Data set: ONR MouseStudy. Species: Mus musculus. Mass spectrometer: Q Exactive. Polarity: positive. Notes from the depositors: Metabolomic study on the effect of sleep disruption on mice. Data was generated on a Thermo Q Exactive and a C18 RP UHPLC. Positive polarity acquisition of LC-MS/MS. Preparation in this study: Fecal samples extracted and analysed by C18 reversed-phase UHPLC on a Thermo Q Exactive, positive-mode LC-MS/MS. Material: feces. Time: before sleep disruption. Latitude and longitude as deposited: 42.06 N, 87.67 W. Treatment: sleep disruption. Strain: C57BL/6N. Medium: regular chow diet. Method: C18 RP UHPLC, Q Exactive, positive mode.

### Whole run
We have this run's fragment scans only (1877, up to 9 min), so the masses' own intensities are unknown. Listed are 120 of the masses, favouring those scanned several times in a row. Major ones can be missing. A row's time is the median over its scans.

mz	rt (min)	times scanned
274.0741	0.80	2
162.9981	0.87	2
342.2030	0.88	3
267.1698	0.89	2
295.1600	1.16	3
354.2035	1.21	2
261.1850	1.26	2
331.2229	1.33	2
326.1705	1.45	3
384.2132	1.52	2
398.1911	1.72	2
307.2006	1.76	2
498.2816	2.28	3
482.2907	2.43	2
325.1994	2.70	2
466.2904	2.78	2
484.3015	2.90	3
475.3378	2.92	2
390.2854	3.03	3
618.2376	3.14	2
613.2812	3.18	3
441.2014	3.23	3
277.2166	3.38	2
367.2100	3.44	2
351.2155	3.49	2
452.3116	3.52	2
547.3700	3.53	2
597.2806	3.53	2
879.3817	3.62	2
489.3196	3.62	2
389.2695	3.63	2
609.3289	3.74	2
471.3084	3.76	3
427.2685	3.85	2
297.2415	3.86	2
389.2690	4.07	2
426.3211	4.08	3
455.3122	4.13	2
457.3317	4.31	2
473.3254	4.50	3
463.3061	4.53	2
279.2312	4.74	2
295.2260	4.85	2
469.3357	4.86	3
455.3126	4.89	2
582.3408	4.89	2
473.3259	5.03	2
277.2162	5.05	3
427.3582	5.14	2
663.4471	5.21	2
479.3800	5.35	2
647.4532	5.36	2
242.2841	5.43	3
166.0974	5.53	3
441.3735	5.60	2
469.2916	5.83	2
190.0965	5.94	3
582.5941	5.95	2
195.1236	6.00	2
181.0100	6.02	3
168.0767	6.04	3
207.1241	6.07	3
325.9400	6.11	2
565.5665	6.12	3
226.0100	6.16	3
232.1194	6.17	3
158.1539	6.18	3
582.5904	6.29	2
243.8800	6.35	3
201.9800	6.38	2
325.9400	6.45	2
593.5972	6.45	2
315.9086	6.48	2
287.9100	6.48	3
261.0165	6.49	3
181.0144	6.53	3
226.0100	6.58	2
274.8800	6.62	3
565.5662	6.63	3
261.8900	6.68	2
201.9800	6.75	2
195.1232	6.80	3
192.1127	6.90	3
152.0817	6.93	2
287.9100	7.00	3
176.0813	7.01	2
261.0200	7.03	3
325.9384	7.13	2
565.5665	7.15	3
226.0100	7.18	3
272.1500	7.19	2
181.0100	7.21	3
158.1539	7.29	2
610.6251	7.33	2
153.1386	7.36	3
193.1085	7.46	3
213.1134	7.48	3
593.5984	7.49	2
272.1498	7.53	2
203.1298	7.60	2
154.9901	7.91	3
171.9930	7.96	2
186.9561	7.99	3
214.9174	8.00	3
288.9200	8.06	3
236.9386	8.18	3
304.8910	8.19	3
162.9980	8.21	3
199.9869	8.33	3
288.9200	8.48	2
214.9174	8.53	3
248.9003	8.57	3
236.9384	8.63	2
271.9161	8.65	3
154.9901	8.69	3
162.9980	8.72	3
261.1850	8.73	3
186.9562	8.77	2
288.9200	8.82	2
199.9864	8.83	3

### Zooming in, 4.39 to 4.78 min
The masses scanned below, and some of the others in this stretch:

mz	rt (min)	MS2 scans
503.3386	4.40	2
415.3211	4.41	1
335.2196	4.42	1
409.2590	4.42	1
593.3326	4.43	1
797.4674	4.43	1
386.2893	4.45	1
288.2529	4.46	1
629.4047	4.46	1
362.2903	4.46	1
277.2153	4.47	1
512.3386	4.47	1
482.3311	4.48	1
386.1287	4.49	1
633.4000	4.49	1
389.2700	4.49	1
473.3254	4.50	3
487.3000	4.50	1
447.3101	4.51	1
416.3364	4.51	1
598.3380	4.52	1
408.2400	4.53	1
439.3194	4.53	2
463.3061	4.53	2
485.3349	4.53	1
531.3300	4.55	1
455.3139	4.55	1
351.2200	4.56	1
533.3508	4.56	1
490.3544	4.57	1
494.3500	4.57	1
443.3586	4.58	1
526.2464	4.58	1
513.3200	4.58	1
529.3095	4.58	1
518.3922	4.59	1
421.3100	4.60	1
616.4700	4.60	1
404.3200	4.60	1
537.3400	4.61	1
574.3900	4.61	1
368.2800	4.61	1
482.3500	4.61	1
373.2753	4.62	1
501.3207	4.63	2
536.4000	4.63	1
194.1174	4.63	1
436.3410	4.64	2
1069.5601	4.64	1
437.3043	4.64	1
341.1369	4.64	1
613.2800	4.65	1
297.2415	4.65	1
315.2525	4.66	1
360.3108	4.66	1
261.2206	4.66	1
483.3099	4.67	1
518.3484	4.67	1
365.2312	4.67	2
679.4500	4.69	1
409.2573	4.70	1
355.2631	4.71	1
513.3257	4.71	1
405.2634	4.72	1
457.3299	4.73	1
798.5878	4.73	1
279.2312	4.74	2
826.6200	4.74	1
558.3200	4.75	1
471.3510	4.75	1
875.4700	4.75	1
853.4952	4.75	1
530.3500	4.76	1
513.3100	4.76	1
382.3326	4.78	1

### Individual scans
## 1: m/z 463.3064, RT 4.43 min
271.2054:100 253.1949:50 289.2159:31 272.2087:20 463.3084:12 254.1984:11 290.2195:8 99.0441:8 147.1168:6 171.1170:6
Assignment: Best ion formula, uncertain: C27H43O6+. A better scan would help confirm this. (p = 0.68)

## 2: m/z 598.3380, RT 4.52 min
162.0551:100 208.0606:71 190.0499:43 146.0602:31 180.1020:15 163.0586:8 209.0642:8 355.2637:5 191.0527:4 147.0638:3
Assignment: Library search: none. Tentative formulas, best first: C31H52NO8S+, score 0.16.

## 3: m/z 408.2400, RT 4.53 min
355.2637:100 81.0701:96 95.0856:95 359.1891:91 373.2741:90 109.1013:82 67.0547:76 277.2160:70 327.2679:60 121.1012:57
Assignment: Ion C19H38NO6S+, likely [M+NH4]+ of C19H34O6S; structure open. (p = 0.78)

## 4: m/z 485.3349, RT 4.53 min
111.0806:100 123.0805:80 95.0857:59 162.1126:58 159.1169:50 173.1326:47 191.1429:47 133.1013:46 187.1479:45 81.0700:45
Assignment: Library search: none. No formula scored well. Small ions: 173.1326 C13H17+, 159.1169 C12H15+, 133.1013 C10H13+, 95.0857 C7H11+, 81.0700 C6H9+.

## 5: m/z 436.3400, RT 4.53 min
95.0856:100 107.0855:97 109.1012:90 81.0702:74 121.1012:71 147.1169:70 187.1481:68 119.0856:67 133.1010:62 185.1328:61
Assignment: The ion is C26H46NO4+. A better scan would help confirm this. (p = 0.96)

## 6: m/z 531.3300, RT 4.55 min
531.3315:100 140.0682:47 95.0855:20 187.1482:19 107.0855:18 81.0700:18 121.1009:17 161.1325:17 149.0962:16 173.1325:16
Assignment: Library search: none. No formula scored well. Small ions: 173.1325 C13H17+, 161.1325 C12H17+, 107.0855 C8H11+, 95.0855 C7H11+, 81.0700 C6H9+.

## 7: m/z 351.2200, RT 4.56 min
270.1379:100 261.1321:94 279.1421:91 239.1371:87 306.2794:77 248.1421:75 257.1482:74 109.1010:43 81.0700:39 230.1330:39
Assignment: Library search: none. No formula scored well. Small ions: 109.1010 C8H13+, 81.0700 C6H9+.

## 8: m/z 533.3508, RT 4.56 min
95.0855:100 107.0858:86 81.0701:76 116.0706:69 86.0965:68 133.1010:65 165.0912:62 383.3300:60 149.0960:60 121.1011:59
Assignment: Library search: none. No formula scored well. Small ions: 116.0706 C5H10NO2+, 107.0858 C8H11+, 95.0855 C7H11+, 86.0965 C5H12N+, 81.0701 C6H9+. Possible markers: 86.0965 (leucine or isoleucine immonium).

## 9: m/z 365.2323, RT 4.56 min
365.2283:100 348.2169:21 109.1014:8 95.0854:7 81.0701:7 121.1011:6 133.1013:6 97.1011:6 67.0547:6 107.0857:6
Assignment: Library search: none. No formula scored well. Small ions: 133.1013 C10H13+, 109.1014 C8H13+, 97.1011 C7H13+, 95.0854 C7H11+, 81.0701 C6H9+.

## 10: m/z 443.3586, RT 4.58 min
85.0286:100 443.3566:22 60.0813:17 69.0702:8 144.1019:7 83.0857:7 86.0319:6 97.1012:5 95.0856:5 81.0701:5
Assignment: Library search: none. Tentative formulas, best first: C23H47N4O4+, score 0.23. Small ions: 97.1012 C7H13+, 85.0286 C4H5O2+, 83.0857 C6H11+, 69.0702 C5H9+, 60.0813 C3H10N+. Possible markers: 85.0286 (the acylcarnitine marker).

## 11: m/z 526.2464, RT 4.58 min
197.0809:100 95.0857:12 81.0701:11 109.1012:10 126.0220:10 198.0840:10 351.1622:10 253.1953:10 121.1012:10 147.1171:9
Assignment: Best ion formula, uncertain: C26H40NO8S+. A better scan would help confirm this. (p = 0.73).
Ranked candidates for C26H39NO8S [M+H]+: COc1c(O)c(C)c(CC=C(C)CCC=C(C)CCC=C(C)C(=O)NCCS(=O)(=O)O)c(O)c1OC (in silico) (10%) | none of these (90%)

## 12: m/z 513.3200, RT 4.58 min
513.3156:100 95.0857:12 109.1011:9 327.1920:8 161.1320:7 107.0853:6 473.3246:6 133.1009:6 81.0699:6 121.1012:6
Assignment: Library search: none. No formula scored well. Small ions: 161.1320 C12H17+, 133.1009 C10H13+, 109.1011 C8H13+, 107.0853 C8H11+, 95.0857 C7H11+.

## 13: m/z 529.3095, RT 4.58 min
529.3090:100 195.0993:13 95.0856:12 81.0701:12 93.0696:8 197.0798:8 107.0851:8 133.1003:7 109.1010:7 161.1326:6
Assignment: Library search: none. No formula scored well. Small ions: 109.1010 C8H13+, 107.0851 C8H11+, 95.0856 C7H11+, 93.0696 C7H9+, 81.0701 C6H9+.

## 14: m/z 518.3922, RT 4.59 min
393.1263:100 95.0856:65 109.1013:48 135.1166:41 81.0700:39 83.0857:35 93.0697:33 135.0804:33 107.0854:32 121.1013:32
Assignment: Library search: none. No formula scored well. Small ions: 135.1166 C10H15+, 109.1013 C8H13+, 95.0856 C7H11+, 83.0857 C6H11+, 81.0700 C6H9+.

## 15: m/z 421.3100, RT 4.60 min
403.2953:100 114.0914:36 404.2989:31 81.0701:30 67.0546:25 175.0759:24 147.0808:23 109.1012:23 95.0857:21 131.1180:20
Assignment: Best ion formula, uncertain: C29H41O2+. A better scan would help confirm this. (p = 0.89)

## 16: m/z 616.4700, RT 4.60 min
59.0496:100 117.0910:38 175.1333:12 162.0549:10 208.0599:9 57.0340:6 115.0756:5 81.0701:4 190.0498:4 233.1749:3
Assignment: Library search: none. Tentative formulas, best first: C34H67NO6P+, score 0.69. If right, neutral C34H66NO6P, [M+H]+. Under C34H67NO6P+: peaks explained: 117.0910 C6H13O2+, 59.0496 C3H7O+.

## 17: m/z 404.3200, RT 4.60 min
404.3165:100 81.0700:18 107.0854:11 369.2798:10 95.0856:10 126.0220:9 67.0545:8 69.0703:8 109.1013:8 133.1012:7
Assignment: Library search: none. Tentative formulas, best first: C22H46NO3S+, score 0.24. Small ions: 107.0854 C8H11+, 95.0856 C7H11+, 81.0700 C6H9+, 69.0703 C5H9+, 67.0545 C5H7+.

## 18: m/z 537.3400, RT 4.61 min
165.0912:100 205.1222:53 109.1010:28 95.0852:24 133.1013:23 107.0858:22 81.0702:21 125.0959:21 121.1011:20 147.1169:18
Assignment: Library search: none. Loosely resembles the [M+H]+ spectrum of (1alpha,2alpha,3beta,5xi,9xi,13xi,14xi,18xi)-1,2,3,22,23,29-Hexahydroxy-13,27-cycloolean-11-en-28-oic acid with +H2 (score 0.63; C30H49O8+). Tentative formulas, best first: C30H49O8+, score 0.34. Small ions: 133.1013 C10H13+, 109.1010 C8H13+, 107.0858 C8H11+, 95.0852 C7H11+, 81.0702 C6H9+.

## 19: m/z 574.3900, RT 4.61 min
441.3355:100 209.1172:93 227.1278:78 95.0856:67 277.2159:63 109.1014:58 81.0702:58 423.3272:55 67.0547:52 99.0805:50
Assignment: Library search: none. Tentative formulas, best first: C37H52NO4+, score 0.22. Small ions: 109.1014 C8H13+, 95.0856 C7H11+, 81.0702 C6H9+, 67.0547 C5H7+.

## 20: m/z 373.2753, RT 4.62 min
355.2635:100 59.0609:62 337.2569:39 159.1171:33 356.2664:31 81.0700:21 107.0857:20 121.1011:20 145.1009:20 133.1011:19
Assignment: Best ion formula, uncertain: C24H37O3+. (p = 0.84) Class: Steroids and steroid derivatives.

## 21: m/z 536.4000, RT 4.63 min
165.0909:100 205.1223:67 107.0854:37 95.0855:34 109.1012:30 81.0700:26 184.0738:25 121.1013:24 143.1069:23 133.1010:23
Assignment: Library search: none. No formula scored well. Small ions: 133.1010 C10H13+, 109.1012 C8H13+, 107.0854 C8H11+, 95.0855 C7H11+, 81.0700 C6H9+.

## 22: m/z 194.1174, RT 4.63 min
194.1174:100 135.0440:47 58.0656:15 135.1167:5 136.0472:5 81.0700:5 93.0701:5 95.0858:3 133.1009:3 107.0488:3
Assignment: Assigned ions: 135.1167 C10H15+, 135.0440 C8H7O2+, 95.0858 C7H11+, 93.0701 C7H9+, 81.0700 C6H9+, 58.0656 C3H8N+. The ion is C11H16NO2+. (p = 1.00)

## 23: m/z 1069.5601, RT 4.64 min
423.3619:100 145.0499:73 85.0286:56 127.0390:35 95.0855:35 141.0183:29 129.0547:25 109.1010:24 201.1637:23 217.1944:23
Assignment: [M+H]+ of C54H84O21; probably Soyasaponin bg, CC1=C(O)C(=O)CC(OC2CC(C)(C)CC3C4=CCC5C6(C)CCC(OC7OC(C(=O)O)C(O)C(O)C7OC7OC(CO)C(O)C(O)C7OC7OC(C)C(O)C(O)C7O)C(C)(CO)C6CCC5(C)C4(C)CCC23C)O1 or a near isomer. A better scan would help confirm this. (p = 0.84).
Ranked candidates: Soyasaponin bg, CC1=C(O)C(=O)CC(OC2CC(C)(C)CC3C4=CCC5C6(C)CCC(OC7OC(C(=O)O)C(O)C(O)C7OC7OC(CO)C(O)C(O)C7OC7OC(C)C(O)C(O)C7O)C(C)(CO)C6CCC5(C)C4(C)CCC23C)O1 as [M+H]+ (18%) | Primulic acid, CC1OC(OC2C(OC3CCC4(C)C(CCC5(C)C4CC=C4C6CC(C)(C)CCC6(CO)C(O)CC45C)C3(C)C)OC(C(=O)O)C(OC3OC(COC4OC(CO)C(O)C(O)C4O)C(O)C(O)C3O)C2O)C(O)C(O)C1O as [M+H-2H2O]+ (3%) | none of these (79%)

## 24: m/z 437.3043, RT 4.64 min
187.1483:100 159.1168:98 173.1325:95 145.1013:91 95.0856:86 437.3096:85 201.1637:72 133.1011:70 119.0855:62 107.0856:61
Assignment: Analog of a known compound (CC12CCC(O)CC1=CCC1C2CCC2(C)C(NC(Cc3ccccc3)C(=O)O)CCC12); mass difference -0.9952, +CH -N. Likely C29H40O3, observed as [M+H]+. Treat the relationship as a lead only.

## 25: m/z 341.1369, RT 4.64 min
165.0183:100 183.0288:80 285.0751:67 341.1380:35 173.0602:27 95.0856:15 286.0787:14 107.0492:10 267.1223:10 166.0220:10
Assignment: [M+H]+ of C20H20O5; probably 6-Prenylnaringenin, CC(C)=CCc1c(O)cc2c(c1O)C(=O)CC(c1ccc(O)cc1)O2 or a near isomer. (p = 0.86)

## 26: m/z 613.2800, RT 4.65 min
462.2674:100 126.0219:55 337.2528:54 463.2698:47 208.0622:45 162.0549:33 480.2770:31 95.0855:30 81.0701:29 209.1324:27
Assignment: Fragment formulas: 462.2674 C22H40NO9+, 162.0549 C9H8NO2+, 126.0219 C2H8NO3S+, 95.0855 C7H11+, 81.0701 C6H9+. [M+NH4]+ of C26H45NO10S2; a weak lead is 3-Sulfocholyltaurine, CC(CCC(=O)NCCS(=O)(=O)O)C1CCC2C3C(O)CC4CC(OS(=O)(=O)O)CCC4(C)C3CC(O)C12C or something close to it. (p = 0.50). Class: Steroids and steroid derivatives.
Ranked candidates for C26H45NO10S2 [M+NH4]+: 3-Sulfocholyltaurine, CC(CCC(=O)NCCS(=O)(=O)O)C1CCC2C3C(O)CC4CC(OS(=O)(=O)O)CCC4(C)C3CC(O)C12C (10%) | CC(CCC(=O)NCCS(=O)(=O)O)C1CCC2C3C(OS(=O)(=O)O)CC4CC(O)CCC4(C)C3CC(O)C12C (3%) | none of these (87%)

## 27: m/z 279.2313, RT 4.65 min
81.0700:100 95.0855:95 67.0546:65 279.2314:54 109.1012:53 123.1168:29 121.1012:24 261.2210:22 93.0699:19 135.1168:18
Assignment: The ion is C18H31O2+. (p = 1.00) Class: Fatty Acyls.

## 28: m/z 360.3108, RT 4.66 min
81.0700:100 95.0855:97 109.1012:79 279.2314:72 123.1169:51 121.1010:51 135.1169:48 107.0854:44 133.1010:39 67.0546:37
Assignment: Ion C20H42NO4+, likely [M+NH4]+ of C20H38O4; structure open. (p = 0.85)

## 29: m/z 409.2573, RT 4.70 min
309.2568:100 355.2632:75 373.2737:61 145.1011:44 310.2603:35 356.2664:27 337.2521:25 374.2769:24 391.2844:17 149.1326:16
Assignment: Best ion formula, uncertain: C21H38NaO6+. A better scan would help confirm this. Some main peaks are unassigned, so the spectrum may be mixed.

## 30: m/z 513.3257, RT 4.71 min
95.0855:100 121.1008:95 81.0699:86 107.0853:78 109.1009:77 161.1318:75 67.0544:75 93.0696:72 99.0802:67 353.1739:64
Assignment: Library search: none. Tentative formulas, best first: C28H49O6S+, score 0.28. Small ions: 161.1318 C12H17+, 109.1009 C8H13+, 107.0853 C8H11+, 95.0855 C7H11+, 81.0699 C6H9+.

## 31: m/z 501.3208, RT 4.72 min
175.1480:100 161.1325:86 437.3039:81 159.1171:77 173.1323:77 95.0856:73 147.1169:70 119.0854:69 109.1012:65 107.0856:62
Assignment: Assigned product ions: 437.3039 C29H41O3+, 175.1480 C13H19+, 173.1323 C13H17+, 161.1325 C12H17+, 159.1171 C12H15+, 95.0856 C7H11+. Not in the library, but it fragments like ilexgeninA (CC1CCC2(C(=O)O)CCC3(C)C(=CCC4C5(C)CCC(O)C(C)(C(=O)O)C5CCC43C)C2C1(C)O) offset by -2.0157 = -H2. Likely C30H44O6, observed as [M+H]+. The scaffold is a hypothesis.

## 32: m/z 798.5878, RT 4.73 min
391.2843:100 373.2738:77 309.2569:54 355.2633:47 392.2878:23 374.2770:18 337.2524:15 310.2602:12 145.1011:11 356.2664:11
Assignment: [2M+NH4]+ of C24H38O4; probably 12-Ketolithocholic acid, CC(CCC(=O)O)C1CCC2C3CCC4CC(O)CCC4(C)C3CC(=O)C12C or a near isomer. Another ion of the same compound would help confirm this. (p = 0.77)

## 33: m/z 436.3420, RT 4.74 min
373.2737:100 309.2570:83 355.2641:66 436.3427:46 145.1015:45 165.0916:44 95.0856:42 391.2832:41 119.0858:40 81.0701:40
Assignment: Assigned product ions: 373.2737 C24H37O3+, 355.2641 C24H35O2+, 309.2570 C23H33+, 145.1015 C11H13+. Ion C26H46NO4+, likely [M+NH4]+ of C26H42O4; structure open. (p = 0.88). Class: Steroids and steroid derivatives.
Ranked candidates for C26H42O4 [M+NH4]+: CCOC(=O)CCC(C)C1CCC2C3CCC4CC(O)CCC4(C)C3CC(=O)C12C (in silico) (13%) | COC(=O)CCC(C)C1CCC2C3CCC4CC(OC)CCC4(C)C3CC(=O)C12C (6%) | none of these (81%)

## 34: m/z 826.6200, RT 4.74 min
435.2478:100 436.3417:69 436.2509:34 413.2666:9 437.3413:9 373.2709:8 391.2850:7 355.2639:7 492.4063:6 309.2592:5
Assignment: Best ion formula, uncertain: C50H84NO8+. Another ion of the same compound would help confirm this. (p = 0.51)

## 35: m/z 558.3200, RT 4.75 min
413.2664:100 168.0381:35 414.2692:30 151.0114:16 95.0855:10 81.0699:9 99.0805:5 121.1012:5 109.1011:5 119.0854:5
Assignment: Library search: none. No formula scored well. Small ions: 95.0855 C7H11+, 81.0699 C6H9+.

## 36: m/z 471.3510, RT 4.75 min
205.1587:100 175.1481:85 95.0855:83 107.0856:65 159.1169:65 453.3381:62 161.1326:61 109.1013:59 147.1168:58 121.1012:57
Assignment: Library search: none. Tentative formulas, best first: C27H51O4S+, score 0.22. Small ions: 161.1326 C12H17+, 159.1169 C12H15+, 109.1013 C8H13+, 107.0856 C8H11+, 95.0855 C7H11+.

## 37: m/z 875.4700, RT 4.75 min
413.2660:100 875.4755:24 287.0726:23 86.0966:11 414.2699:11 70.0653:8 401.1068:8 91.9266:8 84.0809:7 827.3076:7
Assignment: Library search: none. No formula scored well. Small ions: 86.0966 C5H12N+, 84.0809 C5H10N+, 70.0653 C4H8N+.

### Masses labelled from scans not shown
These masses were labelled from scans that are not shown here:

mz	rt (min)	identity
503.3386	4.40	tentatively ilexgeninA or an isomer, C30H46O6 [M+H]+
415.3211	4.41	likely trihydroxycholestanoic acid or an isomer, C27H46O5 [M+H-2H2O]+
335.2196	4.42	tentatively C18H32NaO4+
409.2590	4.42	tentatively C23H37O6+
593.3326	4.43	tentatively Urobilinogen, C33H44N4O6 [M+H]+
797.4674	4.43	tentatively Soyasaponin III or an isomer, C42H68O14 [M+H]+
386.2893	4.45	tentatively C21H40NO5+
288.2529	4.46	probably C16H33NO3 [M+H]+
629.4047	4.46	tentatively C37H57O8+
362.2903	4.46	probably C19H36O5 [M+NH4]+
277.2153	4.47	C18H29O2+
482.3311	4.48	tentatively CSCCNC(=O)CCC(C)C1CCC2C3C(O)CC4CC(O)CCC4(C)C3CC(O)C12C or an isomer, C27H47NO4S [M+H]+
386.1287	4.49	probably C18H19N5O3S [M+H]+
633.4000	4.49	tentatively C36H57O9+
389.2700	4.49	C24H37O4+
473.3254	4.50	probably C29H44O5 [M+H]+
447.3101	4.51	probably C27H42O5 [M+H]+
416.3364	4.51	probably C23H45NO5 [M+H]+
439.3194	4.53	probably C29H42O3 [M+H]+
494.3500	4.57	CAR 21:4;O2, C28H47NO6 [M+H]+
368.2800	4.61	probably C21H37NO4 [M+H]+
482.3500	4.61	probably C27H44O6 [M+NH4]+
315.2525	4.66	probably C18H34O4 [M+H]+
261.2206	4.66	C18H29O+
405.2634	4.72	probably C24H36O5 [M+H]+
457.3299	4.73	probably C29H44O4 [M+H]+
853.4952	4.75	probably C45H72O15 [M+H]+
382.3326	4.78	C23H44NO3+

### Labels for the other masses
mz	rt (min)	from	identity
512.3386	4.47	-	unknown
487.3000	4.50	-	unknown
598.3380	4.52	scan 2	unknown
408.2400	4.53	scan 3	probably C19H34O6S [M+NH4]+
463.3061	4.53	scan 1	tentatively C27H43O6+
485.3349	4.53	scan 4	unknown
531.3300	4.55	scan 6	unknown
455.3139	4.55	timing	probably [M+H-H2O]+ of the molecule that gives 473.3254 (C29H44O5)
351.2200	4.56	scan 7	unknown
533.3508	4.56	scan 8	unknown
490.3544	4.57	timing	probably [M+NH4]+ of the molecule that gives 473.3254 (C29H44O5)
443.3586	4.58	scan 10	unknown
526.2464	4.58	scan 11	tentatively C26H40NO8S+
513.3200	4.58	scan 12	unknown
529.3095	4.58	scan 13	unknown
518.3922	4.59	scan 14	unknown
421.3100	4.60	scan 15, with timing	probably [M+H-H2O]+ of the molecule that gives 439.3194 (C29H42O3)
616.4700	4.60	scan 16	unknown
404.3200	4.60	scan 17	unknown
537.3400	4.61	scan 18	unknown
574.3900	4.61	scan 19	unknown
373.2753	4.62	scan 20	tentatively C24H37O3+
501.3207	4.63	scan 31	probably C30H44O6 [M+H]+
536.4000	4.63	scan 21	unknown
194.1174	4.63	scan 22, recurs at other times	C11H16NO2+ (perhaps background, or a peak's tail)
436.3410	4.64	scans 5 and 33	probably C26H42O4 [M+NH4]+
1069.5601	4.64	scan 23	likely Soyasaponin bg or an isomer, C54H84O21 [M+H]+
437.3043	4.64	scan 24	probably C29H40O3 [M+H]+
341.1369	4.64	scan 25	likely 6-Prenylnaringenin or an isomer, C20H20O5 [M+H]+
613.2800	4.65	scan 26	tentatively 3-Sulfocholyltaurine or an isomer, C26H45NO10S2 [M+NH4]+
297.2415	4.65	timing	probably [M+H-H2O]+ of the molecule that gives 315.2525 (C18H34O4)
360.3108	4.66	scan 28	probably C20H38O4 [M+NH4]+
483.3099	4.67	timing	probably [M+H-H2O]+ of the molecule that gives 501.3207 (C30H44O6)
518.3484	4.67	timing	probably [M+NH4]+ of the molecule that gives 501.3207 (C30H44O6)
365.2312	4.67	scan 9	unknown
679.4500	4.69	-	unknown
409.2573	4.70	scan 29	tentatively C21H38NaO6+ (the spectrum may be mixed)
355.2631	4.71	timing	probably [M+H-2H2O]+ of the molecule that gives 798.5878 (likely 12-Ketolithocholic acid or an isomer)
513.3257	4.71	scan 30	unknown
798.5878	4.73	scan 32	likely 12-Ketolithocholic acid or an isomer, C24H38O4 [2M+NH4]+
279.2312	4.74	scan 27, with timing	probably [M+H-2H2O]+ of the molecule that gives 315.2525 (C18H34O4)
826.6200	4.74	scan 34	tentatively C50H84NO8+
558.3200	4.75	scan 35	unknown
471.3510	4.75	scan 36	unknown
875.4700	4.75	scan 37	unknown
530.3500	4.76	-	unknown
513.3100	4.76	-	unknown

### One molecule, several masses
- At 4.50 min, 3 masses probably come from one molecule, C29H44O5: 473.3254 [M+H]+, 490.3544 [M+NH4]+ and 455.3139 [M+H-H2O]+.
- At 4.53 min, 2 masses probably come from one molecule, C29H42O3: 439.3194 [M+H]+ and 421.3100 [M+H-H2O]+.
- At 4.63 min, 3 masses probably come from one molecule, C30H44O6: 501.3207 [M+H]+, 518.3484 [M+NH4]+ and 483.3099 [M+H-H2O]+.
- At 4.66 min, 3 masses probably come from one molecule, C18H34O4: 315.2525 [M+H]+, 297.2415 [M+H-H2O]+ and 279.2312 [M+H-2H2O]+.
- At 4.73 min, 2 masses probably come from one molecule, likely 12-Ketolithocholic acid or an isomer (C24H38O4): 798.5878 [2M+NH4]+ and 355.2631 [M+H-2H2O]+.